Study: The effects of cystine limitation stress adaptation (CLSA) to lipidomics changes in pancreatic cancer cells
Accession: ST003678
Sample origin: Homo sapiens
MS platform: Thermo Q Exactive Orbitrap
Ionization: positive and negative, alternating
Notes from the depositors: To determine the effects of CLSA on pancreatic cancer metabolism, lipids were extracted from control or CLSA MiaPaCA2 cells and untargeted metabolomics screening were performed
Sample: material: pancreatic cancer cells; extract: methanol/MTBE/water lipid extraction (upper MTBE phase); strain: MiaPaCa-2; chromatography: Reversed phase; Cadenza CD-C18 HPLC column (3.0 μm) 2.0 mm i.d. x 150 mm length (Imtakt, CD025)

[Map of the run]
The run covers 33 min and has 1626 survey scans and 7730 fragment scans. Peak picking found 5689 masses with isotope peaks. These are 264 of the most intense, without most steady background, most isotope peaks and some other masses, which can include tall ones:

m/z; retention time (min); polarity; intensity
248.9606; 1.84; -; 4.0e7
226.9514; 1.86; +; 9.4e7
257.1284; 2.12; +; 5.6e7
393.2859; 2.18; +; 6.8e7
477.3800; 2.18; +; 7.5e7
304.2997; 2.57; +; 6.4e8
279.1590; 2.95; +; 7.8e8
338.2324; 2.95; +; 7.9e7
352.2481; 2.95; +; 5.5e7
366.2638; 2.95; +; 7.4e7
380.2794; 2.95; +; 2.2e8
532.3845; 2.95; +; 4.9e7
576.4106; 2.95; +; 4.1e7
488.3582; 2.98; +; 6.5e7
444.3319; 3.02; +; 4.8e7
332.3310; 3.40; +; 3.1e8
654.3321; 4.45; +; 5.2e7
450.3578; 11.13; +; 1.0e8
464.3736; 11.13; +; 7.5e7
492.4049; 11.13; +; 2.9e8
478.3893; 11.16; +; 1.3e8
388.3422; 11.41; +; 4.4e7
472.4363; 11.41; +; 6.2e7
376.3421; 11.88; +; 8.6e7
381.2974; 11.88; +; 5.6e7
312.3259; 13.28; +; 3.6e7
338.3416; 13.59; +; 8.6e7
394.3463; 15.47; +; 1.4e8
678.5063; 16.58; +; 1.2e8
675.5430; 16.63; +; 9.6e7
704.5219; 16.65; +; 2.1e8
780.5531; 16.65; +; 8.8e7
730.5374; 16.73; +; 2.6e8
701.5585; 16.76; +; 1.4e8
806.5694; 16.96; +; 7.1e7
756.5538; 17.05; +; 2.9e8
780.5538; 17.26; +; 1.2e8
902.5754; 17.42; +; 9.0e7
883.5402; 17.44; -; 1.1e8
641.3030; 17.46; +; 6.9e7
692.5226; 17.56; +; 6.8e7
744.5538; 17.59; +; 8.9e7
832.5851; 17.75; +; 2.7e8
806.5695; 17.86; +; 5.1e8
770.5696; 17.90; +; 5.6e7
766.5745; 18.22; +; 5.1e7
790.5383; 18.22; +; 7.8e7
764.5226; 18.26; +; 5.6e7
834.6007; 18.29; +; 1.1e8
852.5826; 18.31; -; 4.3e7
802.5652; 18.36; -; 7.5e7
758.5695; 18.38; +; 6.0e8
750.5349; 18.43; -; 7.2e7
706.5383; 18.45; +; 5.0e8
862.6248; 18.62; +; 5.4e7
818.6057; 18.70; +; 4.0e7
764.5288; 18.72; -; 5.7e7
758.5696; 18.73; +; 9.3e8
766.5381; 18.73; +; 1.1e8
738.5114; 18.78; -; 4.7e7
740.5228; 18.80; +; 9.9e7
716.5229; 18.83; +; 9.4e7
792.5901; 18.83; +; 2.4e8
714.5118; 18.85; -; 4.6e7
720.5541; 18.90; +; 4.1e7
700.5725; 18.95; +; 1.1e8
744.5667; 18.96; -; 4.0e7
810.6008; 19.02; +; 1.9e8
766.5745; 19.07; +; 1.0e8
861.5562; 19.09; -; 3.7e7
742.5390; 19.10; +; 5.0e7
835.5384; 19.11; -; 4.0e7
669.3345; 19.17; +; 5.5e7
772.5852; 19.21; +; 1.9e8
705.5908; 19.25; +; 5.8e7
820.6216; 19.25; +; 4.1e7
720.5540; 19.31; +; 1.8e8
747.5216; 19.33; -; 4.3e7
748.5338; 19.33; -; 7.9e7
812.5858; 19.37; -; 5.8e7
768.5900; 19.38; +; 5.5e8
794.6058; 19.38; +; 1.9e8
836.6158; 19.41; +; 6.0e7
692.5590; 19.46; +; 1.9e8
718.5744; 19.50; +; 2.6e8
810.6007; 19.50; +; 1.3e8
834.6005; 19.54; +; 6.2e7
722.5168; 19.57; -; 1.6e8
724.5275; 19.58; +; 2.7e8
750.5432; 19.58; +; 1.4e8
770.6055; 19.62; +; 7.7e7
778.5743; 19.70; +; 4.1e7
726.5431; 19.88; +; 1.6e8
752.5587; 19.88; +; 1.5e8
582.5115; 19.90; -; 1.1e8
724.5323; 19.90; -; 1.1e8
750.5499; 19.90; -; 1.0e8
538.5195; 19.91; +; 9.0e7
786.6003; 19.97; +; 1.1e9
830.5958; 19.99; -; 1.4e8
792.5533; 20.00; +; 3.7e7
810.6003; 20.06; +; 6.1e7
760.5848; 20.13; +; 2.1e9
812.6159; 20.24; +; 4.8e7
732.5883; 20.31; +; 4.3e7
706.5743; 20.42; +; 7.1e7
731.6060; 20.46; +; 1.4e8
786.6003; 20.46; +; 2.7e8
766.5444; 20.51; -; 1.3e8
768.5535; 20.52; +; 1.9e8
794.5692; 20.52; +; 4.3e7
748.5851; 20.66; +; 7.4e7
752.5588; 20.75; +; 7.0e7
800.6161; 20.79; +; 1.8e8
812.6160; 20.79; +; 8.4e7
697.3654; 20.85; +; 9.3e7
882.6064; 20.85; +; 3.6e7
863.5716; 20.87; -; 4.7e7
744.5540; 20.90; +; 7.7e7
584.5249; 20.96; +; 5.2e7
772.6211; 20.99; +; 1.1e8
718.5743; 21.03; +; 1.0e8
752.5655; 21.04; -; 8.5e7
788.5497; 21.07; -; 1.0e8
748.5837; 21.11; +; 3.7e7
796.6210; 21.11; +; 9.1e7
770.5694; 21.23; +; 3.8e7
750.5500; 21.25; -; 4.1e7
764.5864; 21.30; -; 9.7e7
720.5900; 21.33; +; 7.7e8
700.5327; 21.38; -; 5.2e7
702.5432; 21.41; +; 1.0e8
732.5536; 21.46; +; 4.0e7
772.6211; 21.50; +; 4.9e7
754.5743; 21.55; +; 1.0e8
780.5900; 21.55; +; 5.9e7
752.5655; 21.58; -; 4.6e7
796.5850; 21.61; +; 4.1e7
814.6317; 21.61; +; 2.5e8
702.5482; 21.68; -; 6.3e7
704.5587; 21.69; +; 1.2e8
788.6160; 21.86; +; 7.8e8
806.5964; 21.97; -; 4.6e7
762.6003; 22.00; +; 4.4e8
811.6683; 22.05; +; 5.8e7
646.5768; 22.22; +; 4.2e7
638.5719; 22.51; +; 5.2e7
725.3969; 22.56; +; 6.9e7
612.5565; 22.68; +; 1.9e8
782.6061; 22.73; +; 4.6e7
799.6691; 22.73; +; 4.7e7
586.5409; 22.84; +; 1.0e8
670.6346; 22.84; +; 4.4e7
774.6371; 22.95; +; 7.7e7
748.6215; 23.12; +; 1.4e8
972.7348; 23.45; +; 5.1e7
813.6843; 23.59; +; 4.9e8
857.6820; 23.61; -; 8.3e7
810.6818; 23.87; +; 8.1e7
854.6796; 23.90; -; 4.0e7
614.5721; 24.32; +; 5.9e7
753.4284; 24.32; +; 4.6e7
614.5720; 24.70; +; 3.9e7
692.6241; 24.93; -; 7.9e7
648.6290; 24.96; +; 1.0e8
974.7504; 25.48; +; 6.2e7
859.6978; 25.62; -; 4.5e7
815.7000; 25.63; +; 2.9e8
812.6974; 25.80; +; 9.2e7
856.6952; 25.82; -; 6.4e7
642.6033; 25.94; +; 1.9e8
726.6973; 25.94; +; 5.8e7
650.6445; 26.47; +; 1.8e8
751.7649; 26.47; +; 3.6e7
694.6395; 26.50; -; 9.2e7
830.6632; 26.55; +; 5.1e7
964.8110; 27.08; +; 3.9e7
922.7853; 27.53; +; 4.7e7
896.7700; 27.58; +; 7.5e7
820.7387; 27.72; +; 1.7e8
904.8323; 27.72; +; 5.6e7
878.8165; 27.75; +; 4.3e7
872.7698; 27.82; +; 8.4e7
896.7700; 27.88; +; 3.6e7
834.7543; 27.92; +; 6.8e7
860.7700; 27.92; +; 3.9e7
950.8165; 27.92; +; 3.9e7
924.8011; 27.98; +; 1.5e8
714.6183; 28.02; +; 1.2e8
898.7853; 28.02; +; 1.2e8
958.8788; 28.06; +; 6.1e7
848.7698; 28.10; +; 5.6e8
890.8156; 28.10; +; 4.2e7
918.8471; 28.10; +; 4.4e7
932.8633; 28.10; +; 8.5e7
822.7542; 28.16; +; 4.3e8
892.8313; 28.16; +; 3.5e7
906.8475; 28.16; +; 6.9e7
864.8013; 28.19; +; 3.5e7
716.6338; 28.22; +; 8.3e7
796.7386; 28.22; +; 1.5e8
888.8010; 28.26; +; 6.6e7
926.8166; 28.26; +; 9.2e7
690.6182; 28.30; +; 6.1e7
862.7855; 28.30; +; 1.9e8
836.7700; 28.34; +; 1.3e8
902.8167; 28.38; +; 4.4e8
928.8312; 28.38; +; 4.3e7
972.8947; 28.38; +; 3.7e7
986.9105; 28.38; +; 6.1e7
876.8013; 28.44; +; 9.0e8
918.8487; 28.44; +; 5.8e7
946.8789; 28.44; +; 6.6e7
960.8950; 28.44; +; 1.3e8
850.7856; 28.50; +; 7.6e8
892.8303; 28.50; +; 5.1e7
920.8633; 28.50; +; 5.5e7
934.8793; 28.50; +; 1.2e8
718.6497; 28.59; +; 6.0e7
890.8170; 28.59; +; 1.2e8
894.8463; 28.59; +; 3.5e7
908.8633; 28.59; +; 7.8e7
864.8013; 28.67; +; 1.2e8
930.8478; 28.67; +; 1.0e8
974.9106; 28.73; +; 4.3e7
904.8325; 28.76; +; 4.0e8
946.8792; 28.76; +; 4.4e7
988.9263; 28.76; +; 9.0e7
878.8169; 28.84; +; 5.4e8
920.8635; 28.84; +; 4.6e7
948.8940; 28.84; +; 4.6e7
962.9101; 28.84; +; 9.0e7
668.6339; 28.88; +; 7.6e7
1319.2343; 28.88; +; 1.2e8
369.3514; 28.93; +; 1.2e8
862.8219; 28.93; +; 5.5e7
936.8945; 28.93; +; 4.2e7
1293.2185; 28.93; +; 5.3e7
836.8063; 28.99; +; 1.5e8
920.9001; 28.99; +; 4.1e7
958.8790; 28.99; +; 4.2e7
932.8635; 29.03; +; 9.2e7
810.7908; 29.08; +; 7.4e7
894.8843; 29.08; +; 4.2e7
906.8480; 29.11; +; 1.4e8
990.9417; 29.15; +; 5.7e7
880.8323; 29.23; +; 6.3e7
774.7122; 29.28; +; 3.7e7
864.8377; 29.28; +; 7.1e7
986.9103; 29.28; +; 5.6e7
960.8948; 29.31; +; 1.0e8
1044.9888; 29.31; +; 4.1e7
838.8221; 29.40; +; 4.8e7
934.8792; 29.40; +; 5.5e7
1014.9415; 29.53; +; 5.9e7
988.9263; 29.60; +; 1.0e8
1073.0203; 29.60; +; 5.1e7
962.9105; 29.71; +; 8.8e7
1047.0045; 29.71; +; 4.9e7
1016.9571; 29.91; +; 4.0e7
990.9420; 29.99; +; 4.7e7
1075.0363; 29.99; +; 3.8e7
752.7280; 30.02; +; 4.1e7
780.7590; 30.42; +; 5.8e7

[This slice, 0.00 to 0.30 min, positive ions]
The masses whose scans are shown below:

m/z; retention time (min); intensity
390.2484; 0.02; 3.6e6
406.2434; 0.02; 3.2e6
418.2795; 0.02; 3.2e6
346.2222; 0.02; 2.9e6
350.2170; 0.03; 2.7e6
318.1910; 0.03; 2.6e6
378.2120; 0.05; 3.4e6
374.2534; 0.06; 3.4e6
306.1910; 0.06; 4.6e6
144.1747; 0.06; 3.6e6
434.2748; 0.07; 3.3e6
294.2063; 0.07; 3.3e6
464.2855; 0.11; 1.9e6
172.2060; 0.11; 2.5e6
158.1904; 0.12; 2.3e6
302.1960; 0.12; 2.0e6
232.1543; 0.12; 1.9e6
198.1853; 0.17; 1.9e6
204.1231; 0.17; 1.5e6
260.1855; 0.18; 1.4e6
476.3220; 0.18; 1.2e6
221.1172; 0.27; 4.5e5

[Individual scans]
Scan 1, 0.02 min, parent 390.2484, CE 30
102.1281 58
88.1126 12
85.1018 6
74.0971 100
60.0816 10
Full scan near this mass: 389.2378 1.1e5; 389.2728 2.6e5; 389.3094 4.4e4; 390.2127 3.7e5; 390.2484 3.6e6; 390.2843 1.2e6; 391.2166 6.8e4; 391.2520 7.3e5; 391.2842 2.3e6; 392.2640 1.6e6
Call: Tentative composition C19H36NO7+. (p = 0.70).
Peak formulas, by exact mass:
  85.1018 = C6H13+

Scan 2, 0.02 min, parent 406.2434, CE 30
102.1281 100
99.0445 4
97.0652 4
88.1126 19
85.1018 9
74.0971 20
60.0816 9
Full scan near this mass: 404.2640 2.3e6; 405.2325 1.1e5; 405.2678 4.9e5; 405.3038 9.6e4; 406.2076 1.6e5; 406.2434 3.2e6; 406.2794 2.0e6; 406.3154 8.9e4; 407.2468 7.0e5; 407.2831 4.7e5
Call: Tentative composition C19H36NO8+. (p = 0.53).
Peak formulas, by exact mass:
  85.1018 = C6H13+
  97.0652 = C6H9O+

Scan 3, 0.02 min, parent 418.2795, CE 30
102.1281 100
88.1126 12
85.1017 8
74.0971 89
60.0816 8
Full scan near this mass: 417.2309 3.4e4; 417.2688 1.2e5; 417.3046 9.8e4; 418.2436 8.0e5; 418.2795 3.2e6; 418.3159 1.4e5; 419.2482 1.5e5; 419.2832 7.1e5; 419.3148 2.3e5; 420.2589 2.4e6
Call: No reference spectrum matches. Formula candidates: C21H40NO7+ 0.88. Under C21H40NO7+: peaks explained: 102.1281 C6H16N+, 88.1126 C5H14N+, 85.1017 C6H13+, 74.0971 C4H12N+, 60.0816 C3H10N+.

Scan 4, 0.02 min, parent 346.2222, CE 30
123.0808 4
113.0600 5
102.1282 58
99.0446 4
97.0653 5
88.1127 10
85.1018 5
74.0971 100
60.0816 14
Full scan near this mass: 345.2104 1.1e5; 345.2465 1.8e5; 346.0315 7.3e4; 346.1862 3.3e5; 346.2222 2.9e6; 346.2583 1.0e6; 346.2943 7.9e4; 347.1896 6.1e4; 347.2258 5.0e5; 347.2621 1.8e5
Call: Tentative composition C17H32NO6+. (p = 0.89).
Peak formulas, by exact mass:
  85.1018 = C6H13+
  97.0653 = C6H9O+
  99.0446 = C5H7O2+
  113.0600 = C6H9O2+

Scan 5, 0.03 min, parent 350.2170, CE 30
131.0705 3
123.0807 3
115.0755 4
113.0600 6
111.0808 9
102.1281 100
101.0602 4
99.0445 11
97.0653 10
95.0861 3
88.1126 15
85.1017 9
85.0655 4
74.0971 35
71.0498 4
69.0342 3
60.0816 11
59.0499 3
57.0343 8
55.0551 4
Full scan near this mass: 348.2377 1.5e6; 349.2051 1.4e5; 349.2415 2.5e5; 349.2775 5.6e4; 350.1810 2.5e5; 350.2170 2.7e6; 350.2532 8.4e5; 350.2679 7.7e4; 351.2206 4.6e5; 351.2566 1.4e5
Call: The ion is C16H32NO7+. (p = 0.95).
Peak formulas, by exact mass:
  57.0343 = C3H5O+
  85.1017 = C6H13+
  97.0653 = C6H9O+
  99.0445 = C5H7O2+
  101.0602 = C5H9O2+
  111.0808 = C7H11O+
  113.0600 = C6H9O2+
  115.0755 = C6H11O2+

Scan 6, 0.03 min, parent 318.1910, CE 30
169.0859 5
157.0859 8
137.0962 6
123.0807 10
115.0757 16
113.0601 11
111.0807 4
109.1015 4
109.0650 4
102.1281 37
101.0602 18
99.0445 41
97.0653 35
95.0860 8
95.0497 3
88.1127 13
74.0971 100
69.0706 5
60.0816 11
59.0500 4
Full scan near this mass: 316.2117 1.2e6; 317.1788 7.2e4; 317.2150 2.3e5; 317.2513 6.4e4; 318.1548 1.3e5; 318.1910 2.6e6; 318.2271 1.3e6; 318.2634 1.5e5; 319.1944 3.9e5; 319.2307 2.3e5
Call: The ion is C15H28NO6+. (p = 0.94).
Peak formulas, by exact mass:
  59.0500 = C3H7O+
  69.0706 = C5H9+
  95.0860 = C7H11+
  97.0653 = C6H9O+
  99.0445 = C5H7O2+
  101.0602 = C5H9O2+
  109.0650 = C7H9O+
  113.0601 = C6H9O2+
  115.0757 = C6H11O2+
  123.0807 = C8H11O+ loss of C7H17NO5
  137.0962 = C9H13O+ loss of C6H15NO5
  157.0859 = C8H13O3+ loss of C7H15NO3
  169.0859 = C9H13O3+ loss of C6H15NO3

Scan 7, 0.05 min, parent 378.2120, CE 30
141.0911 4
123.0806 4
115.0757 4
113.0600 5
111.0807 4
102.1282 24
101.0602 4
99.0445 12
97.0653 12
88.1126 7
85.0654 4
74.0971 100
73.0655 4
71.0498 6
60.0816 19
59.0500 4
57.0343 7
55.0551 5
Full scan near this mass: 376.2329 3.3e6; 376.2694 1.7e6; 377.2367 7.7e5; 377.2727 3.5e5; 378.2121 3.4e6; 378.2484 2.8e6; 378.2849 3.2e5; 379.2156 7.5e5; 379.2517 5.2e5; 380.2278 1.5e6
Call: The ion is C17H32NO8+. (p = 0.96).
Peak formulas, by exact mass:
  55.0551 = C4H7+
  57.0343 = C3H5O+
  71.0498 = C4H7O+
  85.0654 = C5H9O+
  97.0653 = C6H9O+
  99.0445 = C5H7O2+
  101.0602 = C5H9O2+
  113.0600 = C6H9O2+
  141.0911 = C8H13O2+

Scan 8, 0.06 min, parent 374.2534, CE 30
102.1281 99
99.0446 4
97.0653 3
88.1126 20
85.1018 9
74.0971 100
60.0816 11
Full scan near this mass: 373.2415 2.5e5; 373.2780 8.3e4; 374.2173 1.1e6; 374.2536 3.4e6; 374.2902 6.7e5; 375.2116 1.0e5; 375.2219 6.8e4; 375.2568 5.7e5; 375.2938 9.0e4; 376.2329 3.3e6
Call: Tentative composition C19H36NO6+. (p = 0.62).
Peak formulas, by exact mass:
  60.0816 = C3H10N+
  74.0971 = C4H12N+
  85.1018 = C6H13+
  88.1126 = C5H14N+
  102.1281 = C6H16N+

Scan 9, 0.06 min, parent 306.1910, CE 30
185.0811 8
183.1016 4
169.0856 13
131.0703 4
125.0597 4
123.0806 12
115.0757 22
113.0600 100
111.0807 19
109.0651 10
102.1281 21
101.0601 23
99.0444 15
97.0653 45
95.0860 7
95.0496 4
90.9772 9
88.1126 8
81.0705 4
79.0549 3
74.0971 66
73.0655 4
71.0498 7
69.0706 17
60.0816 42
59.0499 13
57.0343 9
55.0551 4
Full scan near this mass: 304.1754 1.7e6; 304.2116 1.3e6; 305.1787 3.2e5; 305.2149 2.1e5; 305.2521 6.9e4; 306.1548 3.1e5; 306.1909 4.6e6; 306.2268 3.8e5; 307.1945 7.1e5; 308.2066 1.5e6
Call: The ion is C14H28NO6+. (p = 0.91).
Peak formulas, by exact mass:
  57.0343 = C3H5O+
  59.0499 = C3H7O+
  69.0706 = C5H9+
  71.0498 = C4H7O+
  73.0655 = C4H9O+
  95.0860 = C7H11+
  97.0653 = C6H9O+
  99.0444 = C5H7O2+
  101.0601 = C5H9O2+
  109.0651 = C7H9O+
  111.0807 = C7H11O+ loss of C7H17NO5
  113.0600 = C6H9O2+ loss of C8H19NO4
  115.0757 = C6H11O2+ loss of C8H17NO4
  123.0806 = C8H11O+

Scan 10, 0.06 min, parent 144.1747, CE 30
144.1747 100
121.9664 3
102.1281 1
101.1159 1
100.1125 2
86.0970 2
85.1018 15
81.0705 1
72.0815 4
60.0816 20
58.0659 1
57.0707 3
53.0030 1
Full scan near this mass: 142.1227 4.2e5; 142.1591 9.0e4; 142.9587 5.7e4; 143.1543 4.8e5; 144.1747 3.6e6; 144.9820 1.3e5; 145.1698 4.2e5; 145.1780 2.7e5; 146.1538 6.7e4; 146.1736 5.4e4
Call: Ion C9H22N+, likely [M+H]+ of C9H21N; structure open. (p = 0.96). Class: Organonitrogen compounds.
Peak formulas, by exact mass:
  57.0707 = C4H9+ loss of C5H13N
  58.0659 = C3H8N+ loss of C6H14
  60.0816 = C3H10N+ loss of C6H12
  72.0815 = C4H10N+ loss of C5H12
  85.1018 = C6H13+ loss of C3H9N
  86.0970 = C5H12N+ loss of C4H10
  100.1125 = C6H14N+ loss of C3H8
  102.1281 = C6H16N+ loss of C3H6
  144.1747 = precursor

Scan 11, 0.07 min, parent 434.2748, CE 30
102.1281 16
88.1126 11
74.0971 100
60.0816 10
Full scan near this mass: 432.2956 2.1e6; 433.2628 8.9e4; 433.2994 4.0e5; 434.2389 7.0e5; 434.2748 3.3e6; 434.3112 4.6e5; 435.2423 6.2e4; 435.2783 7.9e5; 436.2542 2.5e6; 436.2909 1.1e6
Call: The ion is best explained as C21H40NO8+.

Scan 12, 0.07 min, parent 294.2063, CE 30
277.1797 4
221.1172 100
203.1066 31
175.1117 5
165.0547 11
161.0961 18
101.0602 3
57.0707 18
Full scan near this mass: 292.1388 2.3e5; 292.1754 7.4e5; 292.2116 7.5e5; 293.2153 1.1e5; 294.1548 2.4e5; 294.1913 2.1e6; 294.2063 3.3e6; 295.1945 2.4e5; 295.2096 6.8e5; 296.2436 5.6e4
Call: The ion is C17H28NO3+. (p = 1.00). Class: Benzene and substituted derivatives.
Peak formulas, by exact mass:
  57.0707 = C4H9+
  161.0961 = C11H13O+ loss of C6H15NO2
  165.0547 = C9H9O3+ loss of C8H19N
  175.1117 = C12H15O+ loss of C5H13NO2
  221.1172 = C13H17O3+ loss of C4H11N
  277.1797 = C17H25O3+ loss of NH3

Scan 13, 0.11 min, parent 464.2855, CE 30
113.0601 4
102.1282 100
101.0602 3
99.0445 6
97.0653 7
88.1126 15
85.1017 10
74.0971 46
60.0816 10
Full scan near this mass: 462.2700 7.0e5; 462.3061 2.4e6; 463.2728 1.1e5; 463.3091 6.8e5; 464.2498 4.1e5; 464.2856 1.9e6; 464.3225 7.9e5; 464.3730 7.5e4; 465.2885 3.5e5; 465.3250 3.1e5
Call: Tentative composition C22H42NO9+. The call may need more than this one scan. (p = 0.77).
Peak formulas, by exact mass:
  85.1017 = C6H13+
  97.0653 = C6H9O+
  99.0445 = C5H7O2+
  113.0601 = C6H9O2+

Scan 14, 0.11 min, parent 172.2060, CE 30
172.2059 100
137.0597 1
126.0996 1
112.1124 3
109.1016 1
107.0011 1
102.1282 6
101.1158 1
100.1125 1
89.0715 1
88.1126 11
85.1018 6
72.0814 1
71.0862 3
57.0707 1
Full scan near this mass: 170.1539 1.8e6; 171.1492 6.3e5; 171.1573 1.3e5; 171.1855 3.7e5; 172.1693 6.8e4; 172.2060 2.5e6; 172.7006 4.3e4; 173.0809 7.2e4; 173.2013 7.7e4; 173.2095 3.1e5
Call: The ion is C11H26N+. (p = 1.00).
Peak formulas, by exact mass:
  57.0707 = C4H9+ loss of C7H17N
  71.0862 = C5H11+ loss of C6H15N
  72.0814 = C4H10N+ loss of C7H16
  85.1018 = C6H13+ loss of C5H13N
  88.1126 = C5H14N+ loss of C6H12
  100.1125 = C6H14N+ loss of C5H12
  102.1282 = C6H16N+ loss of C5H10
  172.2059 = precursor

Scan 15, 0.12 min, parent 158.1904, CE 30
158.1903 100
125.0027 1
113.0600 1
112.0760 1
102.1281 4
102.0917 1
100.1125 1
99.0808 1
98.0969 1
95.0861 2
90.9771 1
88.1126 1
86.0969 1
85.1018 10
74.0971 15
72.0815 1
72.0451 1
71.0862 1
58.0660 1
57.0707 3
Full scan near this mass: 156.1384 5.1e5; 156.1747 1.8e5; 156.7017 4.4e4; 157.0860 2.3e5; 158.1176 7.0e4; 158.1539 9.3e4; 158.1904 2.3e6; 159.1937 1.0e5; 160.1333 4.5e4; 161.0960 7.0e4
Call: Ion C10H24N+, likely [M+H]+ of C10H23N; structure open. (p = 0.99).
Peak formulas, by exact mass:
  57.0707 = C4H9+ loss of C6H15N
  71.0862 = C5H11+ loss of C5H13N
  72.0815 = C4H10N+ loss of C6H14
  74.0971 = C4H12N+ loss of C6H12
  85.1018 = C6H13+ loss of C4H11N
  86.0969 = C5H12N+ loss of C5H12
  88.1126 = C5H14N+ loss of C5H10
  100.1125 = C6H14N+ loss of C4H10
  102.1281 = C6H16N+ loss of C4H8
  158.1903 = precursor
Possible structures for C10H23N [M+H]+ (probability):
  N-butyl-3-methylpentan-2-amine, CCCCNC(C)C(C)CC (9%)
  N-butan-2-yl-3-methylpentan-2-amine, CCC(C)NC(C)C(C)CC (8%)
  other (83%)

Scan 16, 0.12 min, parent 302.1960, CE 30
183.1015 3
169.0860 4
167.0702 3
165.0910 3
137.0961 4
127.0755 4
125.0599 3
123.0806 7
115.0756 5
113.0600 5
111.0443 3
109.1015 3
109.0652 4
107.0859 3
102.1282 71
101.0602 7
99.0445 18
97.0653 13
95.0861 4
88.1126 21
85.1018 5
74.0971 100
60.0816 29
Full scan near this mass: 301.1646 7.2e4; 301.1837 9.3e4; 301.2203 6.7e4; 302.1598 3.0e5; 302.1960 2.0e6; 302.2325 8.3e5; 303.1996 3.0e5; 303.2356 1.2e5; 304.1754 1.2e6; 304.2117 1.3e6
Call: The ion is C15H28NO5+. (p = 0.92).
Peak formulas, by exact mass:
  85.1018 = C6H13+
  97.0653 = C6H9O+
  99.0445 = C5H7O2+
  101.0602 = C5H9O2+
  113.0600 = C6H9O2+ loss of C9H19NO3
  115.0756 = C6H11O2+ loss of C9H17NO3
  123.0806 = C8H11O+ loss of C7H17NO4
  127.0755 = C7H11O2+ loss of C8H17NO3
  169.0860 = C9H13O3+ loss of C6H15NO2

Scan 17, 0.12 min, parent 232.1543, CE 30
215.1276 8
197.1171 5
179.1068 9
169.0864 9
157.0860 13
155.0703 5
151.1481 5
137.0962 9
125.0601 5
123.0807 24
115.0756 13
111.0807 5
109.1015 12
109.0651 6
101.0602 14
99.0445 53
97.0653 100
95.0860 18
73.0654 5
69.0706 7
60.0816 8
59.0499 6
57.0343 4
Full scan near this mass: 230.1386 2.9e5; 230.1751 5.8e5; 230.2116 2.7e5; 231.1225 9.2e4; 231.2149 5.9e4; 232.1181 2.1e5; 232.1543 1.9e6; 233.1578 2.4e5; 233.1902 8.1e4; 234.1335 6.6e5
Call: The ion is C11H22NO4+. (p = 1.00).
Peak formulas, by exact mass:
  57.0343 = C3H5O+ loss of C8H17NO3
  59.0499 = C3H7O+ loss of C8H15NO3
  69.0706 = C5H9+ loss of C6H13NO4
  73.0654 = C4H9O+ loss of C7H13NO3
  95.0860 = C7H11+ loss of C4H11NO4
  97.0653 = C6H9O+ loss of C5H13NO3
  99.0445 = C5H7O2+ loss of C6H15NO2
  101.0602 = C5H9O2+ loss of C6H13NO2
  109.0651 = C7H9O+
  109.1015 = C8H13+ loss of C3H9NO4
  111.0807 = C7H11O+ loss of C4H11NO3
  115.0756 = C6H11O2+ loss of C5H11NO2
  123.0807 = C8H11O+
  125.0601 = C7H9O2+
  137.0962 = C9H13O+
  155.0703 = C8H11O3+
  157.0860 = C8H13O3+ loss of C3H9NO
  169.0864 = C9H13O3+
  179.1068 = C11H15O2+ loss of 2 H2O + NH3
  197.1171 = C11H17O3+ loss of H2O + NH3
  215.1276 = C11H19O4+ loss of NH3

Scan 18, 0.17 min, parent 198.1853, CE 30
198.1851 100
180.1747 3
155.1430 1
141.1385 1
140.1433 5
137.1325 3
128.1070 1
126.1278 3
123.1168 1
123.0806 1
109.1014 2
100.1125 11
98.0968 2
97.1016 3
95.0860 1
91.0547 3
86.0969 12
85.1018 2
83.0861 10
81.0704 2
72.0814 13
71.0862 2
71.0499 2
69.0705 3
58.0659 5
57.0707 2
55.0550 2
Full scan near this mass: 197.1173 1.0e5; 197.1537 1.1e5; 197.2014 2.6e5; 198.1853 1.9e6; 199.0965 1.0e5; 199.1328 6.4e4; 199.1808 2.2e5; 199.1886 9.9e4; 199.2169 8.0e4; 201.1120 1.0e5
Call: Ion C12H24NO+, likely [M+H]+ of C12H23NO; structure open. (p = 0.87).
Peak formulas, by exact mass:
  55.0550 = C4H7+ loss of C8H17NO
  57.0707 = C4H9+ loss of C8H15NO
  58.0659 = C3H8N+ loss of C9H16O
  69.0705 = C5H9+ loss of C7H15NO
  71.0499 = C4H7O+ loss of C8H17N
  71.0862 = C5H11+ loss of C7H13NO
  72.0814 = C4H10N+ loss of C8H14O
  81.0704 = C6H9+ loss of C6H15NO
  83.0861 = C6H11+ loss of C6H13NO
  85.1018 = C6H13+ loss of C6H11NO
  86.0969 = C5H12N+ loss of C7H12O
  91.0547 = C7H7+
  95.0860 = C7H11+ loss of C5H13NO
  97.1016 = C7H13+ loss of C5H11NO
  98.0968 = C6H12N+ loss of C6H12O
  100.1125 = C6H14N+ loss of C6H10O
  109.1014 = C8H13+ loss of C4H11NO
  123.1168 = C9H15+ loss of C3H9NO
  126.1278 = C8H16N+ loss of C4H8O
  128.1070 = C7H14NO+ loss of C5H10
  137.1325 = C10H17+ loss of C2H7NO
  140.1433 = C9H18N+ loss of C3H6O
  155.1430 = C10H19O+ loss of C2H5N
  180.1747 = C12H22N+ loss of H2O
  198.1851 = precursor

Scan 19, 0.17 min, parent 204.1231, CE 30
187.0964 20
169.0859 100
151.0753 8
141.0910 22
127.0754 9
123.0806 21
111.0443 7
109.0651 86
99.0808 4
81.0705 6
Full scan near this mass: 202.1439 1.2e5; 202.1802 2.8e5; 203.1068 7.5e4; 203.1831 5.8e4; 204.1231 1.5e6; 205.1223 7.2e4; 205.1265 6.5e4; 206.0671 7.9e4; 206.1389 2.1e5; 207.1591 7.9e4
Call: The ion is C9H18NO4+. (p = 1.00). Class: Lactones.
Peak formulas, by exact mass:
  81.0705 = C6H9+ loss of C3H9NO4
  99.0808 = C6H11O+ loss of C3H7NO3
  109.0651 = C7H9O+
  111.0443 = C6H7O2+
  123.0806 = C8H11O+
  127.0754 = C7H11O2+ loss of C2H7NO2
  141.0910 = C8H13O2+ loss of CH5NO2
  151.0753 = C9H11O2+ loss of 2 H2O + NH3
  169.0859 = C9H13O3+ loss of H2O + NH3
  187.0964 = C9H15O4+ loss of NH3

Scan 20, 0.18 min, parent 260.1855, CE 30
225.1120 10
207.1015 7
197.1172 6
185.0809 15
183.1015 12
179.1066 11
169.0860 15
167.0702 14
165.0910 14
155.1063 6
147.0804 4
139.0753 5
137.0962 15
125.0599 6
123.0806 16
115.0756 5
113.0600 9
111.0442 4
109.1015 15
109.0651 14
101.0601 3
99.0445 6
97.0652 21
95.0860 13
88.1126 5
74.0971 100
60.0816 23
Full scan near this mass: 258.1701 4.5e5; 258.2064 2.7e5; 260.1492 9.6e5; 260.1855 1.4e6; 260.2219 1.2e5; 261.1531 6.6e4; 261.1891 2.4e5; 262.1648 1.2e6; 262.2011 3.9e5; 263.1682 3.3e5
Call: The ion is C13H26NO4+. (p = 0.97).
Peak formulas, by exact mass:
  95.0860 = C7H11+ loss of C6H15NO4
  97.0652 = C6H9O+ loss of C7H17NO3
  99.0445 = C5H7O2+ loss of C8H19NO2
  109.0651 = C7H9O+
  109.1015 = C8H13+ loss of C5H13NO4
  111.0442 = C6H7O2+
  113.0600 = C6H9O2+ loss of C7H17NO2
  115.0756 = C6H11O2+ loss of C7H15NO2
  123.0806 = C8H11O+
  125.0599 = C7H9O2+
  137.0962 = C9H13O+
  139.0753 = C8H11O2+
  155.1063 = C9H15O2+ loss of C4H11NO2
  165.0910 = C10H13O2+
  179.1066 = C11H15O2+
  183.1015 = C10H15O3+
  197.1172 = C11H17O3+

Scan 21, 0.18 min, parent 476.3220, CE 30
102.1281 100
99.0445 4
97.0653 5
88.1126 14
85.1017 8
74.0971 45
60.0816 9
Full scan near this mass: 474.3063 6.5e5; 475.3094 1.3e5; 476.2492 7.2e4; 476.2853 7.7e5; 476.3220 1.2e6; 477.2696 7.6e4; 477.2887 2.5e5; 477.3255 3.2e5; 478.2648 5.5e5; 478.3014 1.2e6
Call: Level 4: C24H46NO8+.
Peak formulas, by exact mass:
  85.1017 = C6H13+
  97.0653 = C6H9O+

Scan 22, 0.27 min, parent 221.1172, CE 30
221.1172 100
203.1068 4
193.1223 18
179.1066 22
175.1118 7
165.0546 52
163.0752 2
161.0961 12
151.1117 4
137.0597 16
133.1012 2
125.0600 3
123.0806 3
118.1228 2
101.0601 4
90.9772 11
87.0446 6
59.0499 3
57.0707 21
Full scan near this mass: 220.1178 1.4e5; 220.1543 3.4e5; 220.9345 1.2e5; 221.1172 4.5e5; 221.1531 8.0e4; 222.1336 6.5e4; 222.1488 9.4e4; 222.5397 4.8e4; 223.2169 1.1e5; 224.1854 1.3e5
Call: Ion C13H17O3+, likely [M+H]+ of C13H16O3; structure open. (p = 0.80).
Peak formulas, by exact mass:
  57.0707 = C4H9+ loss of C9H8O3
  59.0499 = C3H7O+ loss of C10H10O2
  87.0446 = C4H7O2+ loss of C9H10O
  101.0601 = C5H9O2+ loss of C8H8O
  123.0806 = C8H11O+ loss of C5H6O2
  125.0600 = C7H9O2+ loss of C6H8O
  133.1012 = C10H13+ loss of C3H4O3
  137.0597 = C8H9O2+ loss of C5H8O
  151.1117 = C10H15O+ loss of C3H2O2
  161.0961 = C11H13O+ loss of C2H4O2
  165.0546 = C9H9O3+ loss of C4H8
  175.1118 = C12H15O+ loss of CH2O2
  179.1066 = C11H15O2+ loss of C2H2O
  193.1223 = C12H17O2+ loss of CO
  203.1068 = C13H15O2+ loss of H2O
  221.1172 = precursor

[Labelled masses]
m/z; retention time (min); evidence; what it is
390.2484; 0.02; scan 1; tentatively C19H36NO7+
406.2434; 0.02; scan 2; tentatively C19H36NO8+
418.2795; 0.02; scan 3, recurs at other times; unassigned (perhaps background, or a peak's tail)
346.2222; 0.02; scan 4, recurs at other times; tentatively C17H32NO6+ (perhaps background, or a peak's tail)
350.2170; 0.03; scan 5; C16H32NO7+
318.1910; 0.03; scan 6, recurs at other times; C15H28NO6+ (perhaps background, or a peak's tail)
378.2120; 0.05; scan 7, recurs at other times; C17H32NO8+ (perhaps background, or a peak's tail)
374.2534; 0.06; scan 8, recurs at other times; tentatively C19H36NO6+ (perhaps background, or a peak's tail)
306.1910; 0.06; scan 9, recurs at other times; C14H28NO6+ (perhaps background, or a peak's tail)
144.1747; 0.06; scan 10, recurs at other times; probably C9H21N [M+H]+ (perhaps background, or a peak's tail)
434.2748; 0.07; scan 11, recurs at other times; C21H40NO8+ (perhaps background, or a peak's tail)
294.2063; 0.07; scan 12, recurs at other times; C17H28NO3+ (perhaps background, or a peak's tail)
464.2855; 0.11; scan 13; tentatively C22H42NO9+
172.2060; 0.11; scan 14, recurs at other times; C11H26N+ (perhaps background, or a peak's tail)
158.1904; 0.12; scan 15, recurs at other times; probably C10H23N [M+H]+ (perhaps background, or a peak's tail)
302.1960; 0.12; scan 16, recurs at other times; C15H28NO5+ (perhaps background, or a peak's tail)
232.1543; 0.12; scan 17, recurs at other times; C11H22NO4+ (perhaps background, or a peak's tail)
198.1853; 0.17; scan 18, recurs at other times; probably C12H23NO [M+H]+ (perhaps background, or a peak's tail)
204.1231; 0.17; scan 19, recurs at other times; C9H18NO4+ (perhaps background, or a peak's tail)
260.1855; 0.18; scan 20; C13H26NO4+
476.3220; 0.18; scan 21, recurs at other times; C24H46NO8+ (perhaps background, or a peak's tail)
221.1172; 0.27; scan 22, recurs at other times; probably C13H16O3 [M+H]+ (perhaps background, or a peak's tail)